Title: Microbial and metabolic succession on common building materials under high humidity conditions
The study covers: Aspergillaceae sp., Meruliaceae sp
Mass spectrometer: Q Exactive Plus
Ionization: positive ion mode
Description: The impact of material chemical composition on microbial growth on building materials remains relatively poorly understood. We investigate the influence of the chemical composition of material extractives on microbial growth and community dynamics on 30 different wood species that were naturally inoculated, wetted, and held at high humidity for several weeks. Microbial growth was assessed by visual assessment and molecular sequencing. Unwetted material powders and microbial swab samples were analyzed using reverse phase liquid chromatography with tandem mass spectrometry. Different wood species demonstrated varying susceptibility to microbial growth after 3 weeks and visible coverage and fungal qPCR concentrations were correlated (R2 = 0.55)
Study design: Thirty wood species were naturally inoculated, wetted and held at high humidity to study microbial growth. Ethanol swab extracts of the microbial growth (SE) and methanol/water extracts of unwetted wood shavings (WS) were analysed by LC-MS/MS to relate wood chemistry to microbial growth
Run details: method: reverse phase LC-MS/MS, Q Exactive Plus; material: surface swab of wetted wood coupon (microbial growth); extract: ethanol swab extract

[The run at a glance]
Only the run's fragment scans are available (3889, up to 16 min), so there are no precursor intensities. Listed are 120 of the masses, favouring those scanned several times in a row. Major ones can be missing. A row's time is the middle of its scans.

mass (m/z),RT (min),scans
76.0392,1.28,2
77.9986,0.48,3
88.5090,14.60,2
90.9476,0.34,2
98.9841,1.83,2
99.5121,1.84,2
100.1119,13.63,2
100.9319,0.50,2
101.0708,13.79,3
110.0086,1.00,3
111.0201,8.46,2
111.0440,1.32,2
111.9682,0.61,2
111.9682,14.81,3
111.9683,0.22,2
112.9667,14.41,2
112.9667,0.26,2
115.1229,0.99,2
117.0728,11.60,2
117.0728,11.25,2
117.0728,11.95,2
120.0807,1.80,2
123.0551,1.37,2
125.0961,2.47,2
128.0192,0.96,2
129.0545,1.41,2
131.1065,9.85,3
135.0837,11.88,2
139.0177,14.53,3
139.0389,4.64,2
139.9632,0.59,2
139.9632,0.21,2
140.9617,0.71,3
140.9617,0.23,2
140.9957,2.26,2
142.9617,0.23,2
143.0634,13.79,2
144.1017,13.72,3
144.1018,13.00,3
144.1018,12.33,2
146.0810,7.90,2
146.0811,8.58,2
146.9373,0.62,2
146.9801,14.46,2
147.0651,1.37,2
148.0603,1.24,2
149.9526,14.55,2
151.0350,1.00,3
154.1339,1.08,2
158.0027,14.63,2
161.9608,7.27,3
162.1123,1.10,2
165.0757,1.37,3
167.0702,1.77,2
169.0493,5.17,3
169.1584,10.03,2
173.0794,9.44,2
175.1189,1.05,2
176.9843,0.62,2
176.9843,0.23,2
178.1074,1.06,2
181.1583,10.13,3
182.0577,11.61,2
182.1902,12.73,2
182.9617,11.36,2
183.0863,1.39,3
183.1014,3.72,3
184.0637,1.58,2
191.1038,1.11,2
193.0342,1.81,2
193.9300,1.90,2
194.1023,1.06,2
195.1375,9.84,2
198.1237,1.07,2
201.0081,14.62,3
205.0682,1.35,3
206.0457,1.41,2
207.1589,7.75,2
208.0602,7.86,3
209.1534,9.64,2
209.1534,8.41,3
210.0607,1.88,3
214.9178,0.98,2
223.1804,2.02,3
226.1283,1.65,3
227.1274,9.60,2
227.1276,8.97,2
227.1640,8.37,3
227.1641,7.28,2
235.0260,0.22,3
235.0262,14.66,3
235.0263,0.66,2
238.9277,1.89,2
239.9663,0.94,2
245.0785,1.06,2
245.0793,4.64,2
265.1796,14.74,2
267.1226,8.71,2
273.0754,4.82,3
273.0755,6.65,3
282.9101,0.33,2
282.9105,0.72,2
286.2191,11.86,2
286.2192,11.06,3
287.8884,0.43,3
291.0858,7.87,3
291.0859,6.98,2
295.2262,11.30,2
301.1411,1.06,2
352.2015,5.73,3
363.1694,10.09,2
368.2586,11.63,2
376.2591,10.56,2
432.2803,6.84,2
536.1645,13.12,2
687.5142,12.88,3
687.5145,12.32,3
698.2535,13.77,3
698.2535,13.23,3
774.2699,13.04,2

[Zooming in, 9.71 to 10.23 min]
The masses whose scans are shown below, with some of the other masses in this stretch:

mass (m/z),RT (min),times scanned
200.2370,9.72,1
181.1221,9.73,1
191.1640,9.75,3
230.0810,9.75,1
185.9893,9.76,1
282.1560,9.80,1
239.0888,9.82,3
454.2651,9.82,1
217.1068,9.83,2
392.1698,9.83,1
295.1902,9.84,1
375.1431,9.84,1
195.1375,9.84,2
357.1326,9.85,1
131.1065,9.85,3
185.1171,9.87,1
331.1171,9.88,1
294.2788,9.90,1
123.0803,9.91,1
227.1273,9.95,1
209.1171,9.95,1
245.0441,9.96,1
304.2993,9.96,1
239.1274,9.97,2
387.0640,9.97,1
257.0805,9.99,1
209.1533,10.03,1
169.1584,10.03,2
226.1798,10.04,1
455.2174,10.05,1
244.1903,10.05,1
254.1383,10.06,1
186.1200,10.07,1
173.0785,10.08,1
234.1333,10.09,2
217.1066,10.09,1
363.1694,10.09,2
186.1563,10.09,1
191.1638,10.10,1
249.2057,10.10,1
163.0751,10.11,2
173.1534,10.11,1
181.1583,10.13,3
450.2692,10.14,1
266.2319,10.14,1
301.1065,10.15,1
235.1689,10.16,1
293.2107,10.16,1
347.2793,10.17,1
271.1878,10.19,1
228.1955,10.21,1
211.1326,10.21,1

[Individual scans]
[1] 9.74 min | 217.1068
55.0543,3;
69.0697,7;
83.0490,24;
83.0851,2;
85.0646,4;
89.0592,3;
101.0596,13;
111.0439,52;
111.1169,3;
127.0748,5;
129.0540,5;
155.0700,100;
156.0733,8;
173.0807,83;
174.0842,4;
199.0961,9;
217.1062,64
The ion is C10H17O5+.
Peaks: 69.0697 C5H9+ (loss of C5H8O5); 83.0490 C5H7O+ (loss of C5H10O4); 85.0646 C5H9O+ (loss of C5H8O4); 101.0596 C5H9O2+ (loss of C5H8O3); 111.0439 C6H7O2+ (loss of C4H10O3); 127.0748 C7H11O2+ (loss of C3H6O3); 129.0540 C6H9O3+ (loss of C4H8O2); 155.0700 C8H11O3+ (loss of C2H6O2); 173.0807 C8H13O4+ (loss of C2H4O); 199.0961 C10H15O4+ (loss of H2O); 217.1062 precursor

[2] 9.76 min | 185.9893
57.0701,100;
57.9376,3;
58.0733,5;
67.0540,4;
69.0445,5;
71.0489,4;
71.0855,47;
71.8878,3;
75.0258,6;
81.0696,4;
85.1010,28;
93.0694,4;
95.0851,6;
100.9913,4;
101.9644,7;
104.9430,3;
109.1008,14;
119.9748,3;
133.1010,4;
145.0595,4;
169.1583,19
Unassigned.

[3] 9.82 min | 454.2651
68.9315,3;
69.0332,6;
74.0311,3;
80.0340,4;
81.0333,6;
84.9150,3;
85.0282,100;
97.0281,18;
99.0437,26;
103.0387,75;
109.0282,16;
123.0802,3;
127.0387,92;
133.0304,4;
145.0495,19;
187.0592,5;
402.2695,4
Likely formula C20H36O10 ([M+NH4]+, ion C20H40NO10+). Class: Saccharolipids.
Chance of each structure for C20H36O10 [M+NH4]+: 0.16 CCCCCC(CC)OC1OC(COC(=O)CC(C)(O)CC(=O)O)C(O)C(O)C1O; 0.03 CCCCCCCCOC1OC(COC(=O)CC(C)(O)CC(=O)O)C(O)C(O)C1O (in silico); 0.81 not listed
Peaks: 69.0332 C4H5O+; 81.0333 C5H5O+; 85.0282 C4H5O2+; 97.0281 C5H5O2+; 99.0437 C5H7O2+; 103.0387 C4H7O3+; 109.0282 C6H5O2+; 127.0387 C6H7O3+; 145.0495 C6H9O4+; 187.0592 C8H11O5+

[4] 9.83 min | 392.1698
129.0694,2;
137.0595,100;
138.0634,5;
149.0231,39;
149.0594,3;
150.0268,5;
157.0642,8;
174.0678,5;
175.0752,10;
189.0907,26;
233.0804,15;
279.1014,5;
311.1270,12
Level 3: C20H22O7 | [M+NH4]+ | Nortrachelogenin or isomer | C1(O)(Cc2ccc(O)c(OC)c2)C(=O)OCC1Cc1ccc(O)c(OC)c1.
Peaks: 129.0694 C10H9+; 137.0595 C8H9O2+; 149.0594 C9H9O2+; 157.0642 C11H9O+; 175.0752 C11H11O2+; 189.0907 C12H13O2+; 233.0804 C13H13O4+ (loss of C7H13NO3); 279.1014 C18H15O3+; 311.1270 C19H19O4+

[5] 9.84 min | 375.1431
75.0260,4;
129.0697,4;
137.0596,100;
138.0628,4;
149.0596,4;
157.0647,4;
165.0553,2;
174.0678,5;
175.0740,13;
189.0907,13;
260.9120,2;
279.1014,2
Comes out with scan 4, and together they fit one molecule, C20H22O7, as [M+NH4]+ there and [M+H]+ here. C20H22O7, [M+H]+: Nortrachelogenin or an isomer (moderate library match). COc1cc(CC2COC(=O)C2(O)Cc2ccc(O)c(OC)c2)ccc1O.
Peaks: 129.0697 C10H9+; 137.0596 C8H9O2+; 149.0596 C9H9O2+; 157.0647 C11H9O+; 189.0907 C12H13O2+ (loss of C8H10O5); 279.1014 C18H15O3+

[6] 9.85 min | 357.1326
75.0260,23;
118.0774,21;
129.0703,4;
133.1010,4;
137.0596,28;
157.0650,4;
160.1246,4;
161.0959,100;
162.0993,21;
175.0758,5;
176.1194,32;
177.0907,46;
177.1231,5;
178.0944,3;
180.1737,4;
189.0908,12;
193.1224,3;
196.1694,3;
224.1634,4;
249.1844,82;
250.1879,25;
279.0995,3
The ion is C20H21O6+. Possibly formed in the source.
Peaks: 118.0774 C9H10+•; 129.0703 C10H9+; 133.1010 C10H13+; 137.0596 C8H9O2+; 157.0650 C11H9O+; 161.0959 C11H13O+ (loss of C9H8O5); 175.0758 C11H11O2+ (loss of C9H10O4); 176.1194 C12H16O+•; 177.0907 C11H13O2+ (loss of C9H8O4); 189.0908 C12H13O2+ (loss of C8H8O4)

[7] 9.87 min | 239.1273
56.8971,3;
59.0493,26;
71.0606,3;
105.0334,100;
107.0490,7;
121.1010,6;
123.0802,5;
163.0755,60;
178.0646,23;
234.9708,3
Likely formula C13H18O4 ([M+H]+, ion C13H19O4+).
Chance of each structure for C13H18O4 [M+H]+: 0.14 2-[2-(2-methoxyethoxy)ethoxy]-1-phenylethanone, COCCOCCOCC(=O)c1ccccc1; 0.09 1-(2-hydroxypropoxy)propan-2-yl benzoate, CC(O)COCC(C)OC(=O)c1ccccc1; 0.77 not listed
Peaks: 59.0493 C3H7O+ (loss of C10H12O3); 105.0334 C7H5O+ (loss of C6H14O3); 107.0490 C7H7O+ (loss of C6H12O3); 121.1010 C9H13+ (loss of C4H6O4); 123.0802 C8H11O+ (loss of C5H8O3); 163.0755 C10H11O2+ (loss of C3H8O2)

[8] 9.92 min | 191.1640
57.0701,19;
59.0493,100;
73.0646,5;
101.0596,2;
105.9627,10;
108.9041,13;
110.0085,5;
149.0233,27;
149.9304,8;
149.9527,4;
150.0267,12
Likely formula C10H22O3 ([M+H]+, ion C10H23O3+). Class: Organooxygen compounds.
Chance of each structure for C10H22O3 [M+H]+: 0.17 1-(1-butoxypropan-2-yloxy)propan-2-ol, CCCCOCC(C)OCC(C)O; 0.03 3-(3-butoxypropoxy)propan-1-ol, CCCCOCCCOCCCO (in silico); 0.80 not listed
Peaks: 57.0701 C4H9+ (loss of C6H14O3); 59.0493 C3H7O+ (loss of C7H16O2); 73.0646 C4H9O+ (loss of C6H14O2)

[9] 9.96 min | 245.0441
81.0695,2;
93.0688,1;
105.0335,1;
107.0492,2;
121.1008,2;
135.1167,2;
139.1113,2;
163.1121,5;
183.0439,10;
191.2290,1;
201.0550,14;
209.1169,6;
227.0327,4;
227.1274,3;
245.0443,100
The ion is C13H9O5+.
Chance of each structure: 0.27 Urolithin C, O=c1oc2cc(O)ccc2c2cc(O)c(O)cc12 as [M+H]+; 0.12 Coniochaetone K, O=C(O)c1cc(O)c2c(=O)c3c(oc2c1)CCC3O as [M+H-H2O]+; 0.03 1-formylnaphthalene-2,6-dicarboxylic acid, O=Cc1c(C(=O)O)ccc2cc(C(=O)O)ccc12 as [M+H]+; 0.58 not listed
Peaks: 105.0335 C7H5O+ (loss of C6H4O4); 183.0439 C12H7O2+ (loss of CH2O3); 201.0550 C12H9O3+ (loss of CO2); 227.0327 C13H7O4+ (loss of H2O); 245.0443 precursor

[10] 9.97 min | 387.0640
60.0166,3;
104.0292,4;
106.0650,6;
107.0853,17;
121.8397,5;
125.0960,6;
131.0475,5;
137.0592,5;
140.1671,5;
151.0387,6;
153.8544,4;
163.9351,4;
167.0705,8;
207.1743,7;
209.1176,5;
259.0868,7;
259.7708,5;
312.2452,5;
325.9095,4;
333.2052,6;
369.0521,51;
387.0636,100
Tentative composition C18H15N2O6S+.
Chance of each structure for C18H14N2O6S [M+H]+: 0.46 Cc1cc(N=Nc2ccc3cc(S(=O)(=O)O)ccc3c2)cc(C(=O)O)c1O; 0.54 not listed
Peaks: 106.0650 C7H8N+; 137.0592 C8H9O2+; 151.0387 C8H7O3+; 259.0868 C17H11N2O+ (loss of CH4O5S); 369.0521 C18H13N2O5S+ (loss of H2O); 387.0636 precursor

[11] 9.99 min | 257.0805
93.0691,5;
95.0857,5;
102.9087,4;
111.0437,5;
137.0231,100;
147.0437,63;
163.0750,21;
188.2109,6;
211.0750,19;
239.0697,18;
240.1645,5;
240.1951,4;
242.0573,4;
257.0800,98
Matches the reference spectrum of isoliquiritigenin. Formula C15H12O4, ion [M+H]+, structure O=C(C=Cc1ccc(O)cc1)c1ccc(O)cc1O. The spectrum does not separate it from Liquiritigenin (O=C1CC(c2ccc(O)cc2)Oc2cc(O)ccc21).
Peaks: 137.0231 C7H5O3+ (loss of C8H8O); 147.0437 C9H7O2+ (loss of C6H6O2); 211.0750 C14H11O2+ (loss of CH2O2); 239.0697 C15H11O3+ (loss of H2O); 257.0800 precursor

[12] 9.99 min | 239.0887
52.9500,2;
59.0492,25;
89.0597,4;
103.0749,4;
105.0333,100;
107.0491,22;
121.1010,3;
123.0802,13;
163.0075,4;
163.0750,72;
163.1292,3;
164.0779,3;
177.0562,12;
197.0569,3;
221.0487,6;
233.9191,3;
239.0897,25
The ion is C10H16NaO5+. Another ion of the same compound would help confirm this.
Peaks: 59.0492 C3H7O+ (loss of C7H9NaO4); 89.0597 C4H9O2+ (loss of C6H7NaO3); 105.0333 C7H5O+; 107.0491 C7H7O+; 123.0802 C8H11O+ (loss of C2H5NaO4); 163.0750 C10H11O2+; 239.0897 precursor

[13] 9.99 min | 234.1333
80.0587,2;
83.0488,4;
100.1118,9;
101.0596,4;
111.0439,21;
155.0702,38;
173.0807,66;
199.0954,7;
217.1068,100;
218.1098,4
The ion is C10H20NO5+.
Peaks: 101.0596 C5H9O2+ (loss of C5H11NO3); 111.0439 C6H7O2+; 155.0702 C8H11O3+; 173.0807 C8H13O4+ (loss of C2H7NO); 199.0954 C10H15O4+ (loss of H2O + NH3); 217.1068 C10H17O5+ (loss of NH3)

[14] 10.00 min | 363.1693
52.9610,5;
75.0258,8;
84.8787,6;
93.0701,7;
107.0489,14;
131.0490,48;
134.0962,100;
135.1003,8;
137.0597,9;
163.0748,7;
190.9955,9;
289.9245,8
Ranked ion formulas (unconfirmed): C22H23N2O3+, score 0.37. Small ions: 134.0962 C9H12N+, 107.0489 C7H7O+, 93.0701 C7H9+.

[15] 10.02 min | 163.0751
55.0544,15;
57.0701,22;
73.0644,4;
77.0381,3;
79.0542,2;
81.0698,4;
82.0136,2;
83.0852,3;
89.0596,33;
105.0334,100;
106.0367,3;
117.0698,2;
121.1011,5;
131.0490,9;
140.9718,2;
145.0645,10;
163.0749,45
The ion is C10H11O2+. Possibly formed in the source.
Peaks: 55.0544 C4H7+ (loss of C6H4O2); 105.0334 C7H5O+ (loss of C3H6O); 131.0490 C9H7O+ (loss of CH4O); 145.0645 C10H9O+ (loss of H2O); 163.0749 precursor

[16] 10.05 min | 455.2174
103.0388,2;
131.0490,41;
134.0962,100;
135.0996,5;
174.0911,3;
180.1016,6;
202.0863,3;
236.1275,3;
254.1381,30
Ranked ion formulas (unconfirmed): C25H31N2O6+, score 0.87. If right, neutral C25H30N2O6, [M+H]+. If C25H31N2O6+: assigned ions: 254.1381 C13H20NO4+, 180.1016 C10H14NO2+, 134.0962 C9H12N+, 131.0490 C9H7O+.

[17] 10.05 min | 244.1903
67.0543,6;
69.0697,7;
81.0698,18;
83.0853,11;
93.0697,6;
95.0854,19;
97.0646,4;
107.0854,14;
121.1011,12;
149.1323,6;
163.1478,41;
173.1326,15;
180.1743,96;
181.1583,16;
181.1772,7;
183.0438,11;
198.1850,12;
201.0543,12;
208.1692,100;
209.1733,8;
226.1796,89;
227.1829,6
Likely formula C13H25NO3 ([M+H]+, ion C13H26NO3+).
Chance of each structure for C13H25NO3 [M+H]+: 0.21 13-amino-13-oxotridecanoic acid, NC(=O)CCCCCCCCCCCC(=O)O (in silico); 0.79 not listed
Peaks: 67.0543 C5H7+ (loss of C8H19NO3); 69.0697 C5H9+ (loss of C8H17NO3); 81.0698 C6H9+ (loss of C7H17NO3); 83.0853 C6H11+ (loss of C7H15NO3); 93.0697 C7H9+; 95.0854 C7H11+ (loss of C6H15NO3); 107.0854 C8H11+; 121.1011 C9H13+; 149.1323 C11H17+; 163.1478 C12H19+; 173.1326 C13H17+; 180.1743 C12H22N+ (loss of CH2O2 + H2O); 181.1583 C12H21O+ (loss of CH5NO2); 198.1850 C12H24NO+ (loss of CH2O2); 208.1692 C13H22NO+ (loss of 2 H2O); 226.1796 C13H24NO2+ (loss of H2O)

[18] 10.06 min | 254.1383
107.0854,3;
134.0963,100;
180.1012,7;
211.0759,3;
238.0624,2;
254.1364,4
Ranked ion formulas (unconfirmed): C13H20NO4+, score 0.84. If C13H20NO4+: fragments: 180.1012 C10H14NO2+, 134.0963 C9H12N+.

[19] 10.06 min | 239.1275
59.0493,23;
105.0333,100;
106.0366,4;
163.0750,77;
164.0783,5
Likely formula C13H18O4 ([M+H]+, ion C13H19O4+).
Chance of each structure for C13H18O4 [M+H]+: 0.14 2-[2-(2-methoxyethoxy)ethoxy]-1-phenylethanone, COCCOCCOCC(=O)c1ccccc1; 0.09 1-(2-hydroxypropoxy)propan-2-yl benzoate, CC(O)COCC(C)OC(=O)c1ccccc1; 0.77 not listed
Peaks: 59.0493 C3H7O+ (loss of C10H12O3); 105.0333 C7H5O+ (loss of C6H14O3); 163.0750 C10H11O2+ (loss of C3H8O2)

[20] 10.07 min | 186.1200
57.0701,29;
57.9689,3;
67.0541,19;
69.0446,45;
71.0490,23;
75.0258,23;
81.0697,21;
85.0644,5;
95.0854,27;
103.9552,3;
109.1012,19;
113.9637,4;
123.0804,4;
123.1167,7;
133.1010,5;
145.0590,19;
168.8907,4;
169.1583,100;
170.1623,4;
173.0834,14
Small ions: 123.1167 C9H15+, 109.1012 C8H13+, 57.0701 C4H9+.

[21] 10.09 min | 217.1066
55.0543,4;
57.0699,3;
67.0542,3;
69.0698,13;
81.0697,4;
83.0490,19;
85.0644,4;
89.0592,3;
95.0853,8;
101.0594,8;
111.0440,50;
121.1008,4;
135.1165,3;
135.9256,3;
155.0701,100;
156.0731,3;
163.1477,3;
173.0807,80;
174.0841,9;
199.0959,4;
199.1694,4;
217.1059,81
The ion is C10H17O5+.
Peaks: 55.0543 C4H7+ (loss of C6H10O5); 69.0698 C5H9+ (loss of C5H8O5); 81.0697 C6H9+ (loss of C4H8O5); 83.0490 C5H7O+ (loss of C5H10O4); 85.0644 C5H9O+ (loss of C5H8O4); 95.0853 C7H11+ (loss of C3H6O5); 101.0594 C5H9O2+ (loss of C5H8O3); 111.0440 C6H7O2+ (loss of C4H10O3); 155.0701 C8H11O3+ (loss of C2H6O2); 173.0807 C8H13O4+ (loss of C2H4O); 199.0959 C10H15O4+ (loss of H2O); 217.1059 precursor

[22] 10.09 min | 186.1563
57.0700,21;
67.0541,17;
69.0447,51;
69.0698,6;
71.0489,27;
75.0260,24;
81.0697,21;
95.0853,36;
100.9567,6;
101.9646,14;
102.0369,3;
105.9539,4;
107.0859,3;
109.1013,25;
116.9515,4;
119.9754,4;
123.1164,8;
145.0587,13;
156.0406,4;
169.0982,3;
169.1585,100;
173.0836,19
Unknown.

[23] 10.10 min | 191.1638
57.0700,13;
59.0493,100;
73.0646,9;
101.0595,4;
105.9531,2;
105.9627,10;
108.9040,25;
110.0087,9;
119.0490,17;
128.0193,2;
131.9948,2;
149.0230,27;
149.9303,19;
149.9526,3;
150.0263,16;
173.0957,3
Likely formula C10H22O3 ([M+H]+, ion C10H23O3+).
Chance of each structure for C10H22O3 [M+H]+: 0.17 1-(1-butoxypropan-2-yloxy)propan-2-ol, CCCCOCC(C)OCC(C)O; 0.03 3-(3-butoxypropoxy)propan-1-ol, CCCCOCCCOCCCO (in silico); 0.80 not listed
Peaks: 57.0700 C4H9+ (loss of C6H14O3); 59.0493 C3H7O+ (loss of C7H16O2); 73.0646 C4H9O+ (loss of C6H14O2); 101.0595 C5H9O2+

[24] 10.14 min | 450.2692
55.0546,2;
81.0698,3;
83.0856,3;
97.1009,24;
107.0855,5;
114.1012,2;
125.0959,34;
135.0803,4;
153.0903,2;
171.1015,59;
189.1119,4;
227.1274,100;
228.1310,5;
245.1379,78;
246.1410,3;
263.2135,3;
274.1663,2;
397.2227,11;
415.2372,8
Tentative composition C21H40NO9+.
Peaks: 97.1009 C7H13+; 107.0855 C8H11+; 125.0959 C8H13O+; 135.0803 C9H11O+; 171.1015 C9H15O3+; 227.1274 C12H19O4+; 245.1379 C12H21O5+; 397.2227 C21H33O7+ (loss of 2 H2O + NH3)

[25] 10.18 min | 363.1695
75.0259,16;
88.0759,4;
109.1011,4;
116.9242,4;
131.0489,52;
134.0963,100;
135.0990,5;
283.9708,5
The ion is C22H23N2O3+. Another ion of the same compound would help confirm this.
Peaks: 88.0759 C4H10NO+; 131.0489 C9H7O+; 134.0963 C9H12N+

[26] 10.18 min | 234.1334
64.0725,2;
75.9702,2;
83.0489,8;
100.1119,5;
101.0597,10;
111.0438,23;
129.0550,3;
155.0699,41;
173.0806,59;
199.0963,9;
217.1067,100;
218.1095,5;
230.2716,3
The ion is C10H20NO5+.
Peaks: 83.0489 C5H7O+ (loss of C5H13NO4); 101.0597 C5H9O2+ (loss of C5H11NO3); 111.0438 C6H7O2+; 155.0699 C8H11O3+; 173.0806 C8H13O4+ (loss of C2H7NO); 199.0963 C10H15O4+ (loss of H2O + NH3); 217.1067 C10H17O5+ (loss of NH3)

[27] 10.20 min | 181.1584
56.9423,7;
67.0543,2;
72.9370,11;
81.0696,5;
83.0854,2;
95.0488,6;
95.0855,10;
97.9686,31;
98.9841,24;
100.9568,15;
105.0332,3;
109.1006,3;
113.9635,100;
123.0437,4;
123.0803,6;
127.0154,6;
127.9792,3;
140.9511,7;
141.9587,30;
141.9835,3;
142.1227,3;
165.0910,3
The ion is C12H21O+. Another ion of the same compound would help confirm this. Some main peaks are unassigned, so the spectrum may be mixed.

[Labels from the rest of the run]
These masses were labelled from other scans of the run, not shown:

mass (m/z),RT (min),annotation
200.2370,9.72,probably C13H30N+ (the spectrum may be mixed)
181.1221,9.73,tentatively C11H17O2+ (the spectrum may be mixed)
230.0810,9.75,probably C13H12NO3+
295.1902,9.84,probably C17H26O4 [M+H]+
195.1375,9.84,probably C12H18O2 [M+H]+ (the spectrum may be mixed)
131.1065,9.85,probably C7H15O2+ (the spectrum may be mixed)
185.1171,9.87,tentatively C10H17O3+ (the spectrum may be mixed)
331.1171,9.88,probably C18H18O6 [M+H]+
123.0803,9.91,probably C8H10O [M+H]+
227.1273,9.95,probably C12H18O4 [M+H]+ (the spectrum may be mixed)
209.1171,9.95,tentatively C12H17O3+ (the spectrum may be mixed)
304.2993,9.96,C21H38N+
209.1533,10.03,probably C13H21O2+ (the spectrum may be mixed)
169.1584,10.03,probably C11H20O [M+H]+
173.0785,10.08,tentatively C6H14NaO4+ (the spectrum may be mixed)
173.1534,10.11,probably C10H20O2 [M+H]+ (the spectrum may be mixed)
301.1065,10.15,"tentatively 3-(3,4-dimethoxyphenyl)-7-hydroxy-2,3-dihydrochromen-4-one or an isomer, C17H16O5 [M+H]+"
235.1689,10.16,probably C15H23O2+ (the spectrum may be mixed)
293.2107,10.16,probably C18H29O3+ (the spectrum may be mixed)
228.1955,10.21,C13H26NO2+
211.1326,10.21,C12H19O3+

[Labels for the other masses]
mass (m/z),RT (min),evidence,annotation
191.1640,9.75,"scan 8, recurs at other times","probably C10H22O3 [M+H]+ (perhaps background, or a peak's tail)"
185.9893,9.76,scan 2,not assigned
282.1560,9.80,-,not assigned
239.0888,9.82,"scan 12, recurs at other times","probably C10H16NaO5+ (perhaps background, or a peak's tail)"
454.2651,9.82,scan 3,probably C20H36O10 [M+NH4]+
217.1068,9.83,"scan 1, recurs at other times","C10H17O5+ (perhaps background, or a peak's tail)"
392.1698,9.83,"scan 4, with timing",probably [M+NH4]+ of the molecule that gives 375.1431 (tentatively Nortrachelogenin or an isomer)
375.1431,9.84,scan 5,"tentatively Nortrachelogenin or an isomer, C20H22O7 [M+H]+"
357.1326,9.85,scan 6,C20H21O6+
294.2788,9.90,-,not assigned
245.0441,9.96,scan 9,C13H9O5+
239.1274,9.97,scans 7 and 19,probably C13H18O4 [M+H]+
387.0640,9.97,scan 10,tentatively C18H15N2O6S+
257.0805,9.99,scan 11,"putatively isoliquiritigenin or an isomer, C15H12O4 [M+H]+"
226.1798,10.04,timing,probably [M+H-H2O]+ of the molecule that gives 244.1903 (C13H25NO3)
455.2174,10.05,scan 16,not assigned
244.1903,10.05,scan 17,probably C13H25NO3 [M+H]+
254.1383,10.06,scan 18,not assigned
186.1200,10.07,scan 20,not assigned
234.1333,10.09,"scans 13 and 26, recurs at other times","C10H20NO5+ (perhaps background, or a peak's tail)"
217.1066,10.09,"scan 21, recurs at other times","C10H17O5+ (perhaps background, or a peak's tail)"
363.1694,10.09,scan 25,probably C22H23N2O3+
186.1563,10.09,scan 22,not assigned
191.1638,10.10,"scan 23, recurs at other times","probably C10H22O3 [M+H]+ (perhaps background, or a peak's tail)"
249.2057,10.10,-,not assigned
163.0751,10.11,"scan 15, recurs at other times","C10H11O2+ (perhaps background, or a peak's tail)"
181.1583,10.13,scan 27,probably C12H21O+ (the spectrum may be mixed)
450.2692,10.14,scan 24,tentatively C21H40NO9+
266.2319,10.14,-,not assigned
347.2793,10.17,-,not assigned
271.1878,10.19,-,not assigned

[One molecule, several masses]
- At 9.84 min, 2 masses probably come from one molecule, tentatively Nortrachelogenin or an isomer (C20H22O7): 375.1431 [M+H]+ and 392.1698 [M+NH4]+.
- At 10.05 min, 2 masses probably come from one molecule, C13H25NO3: 244.1903 [M+H]+ and 226.1798 [M+H-H2O]+.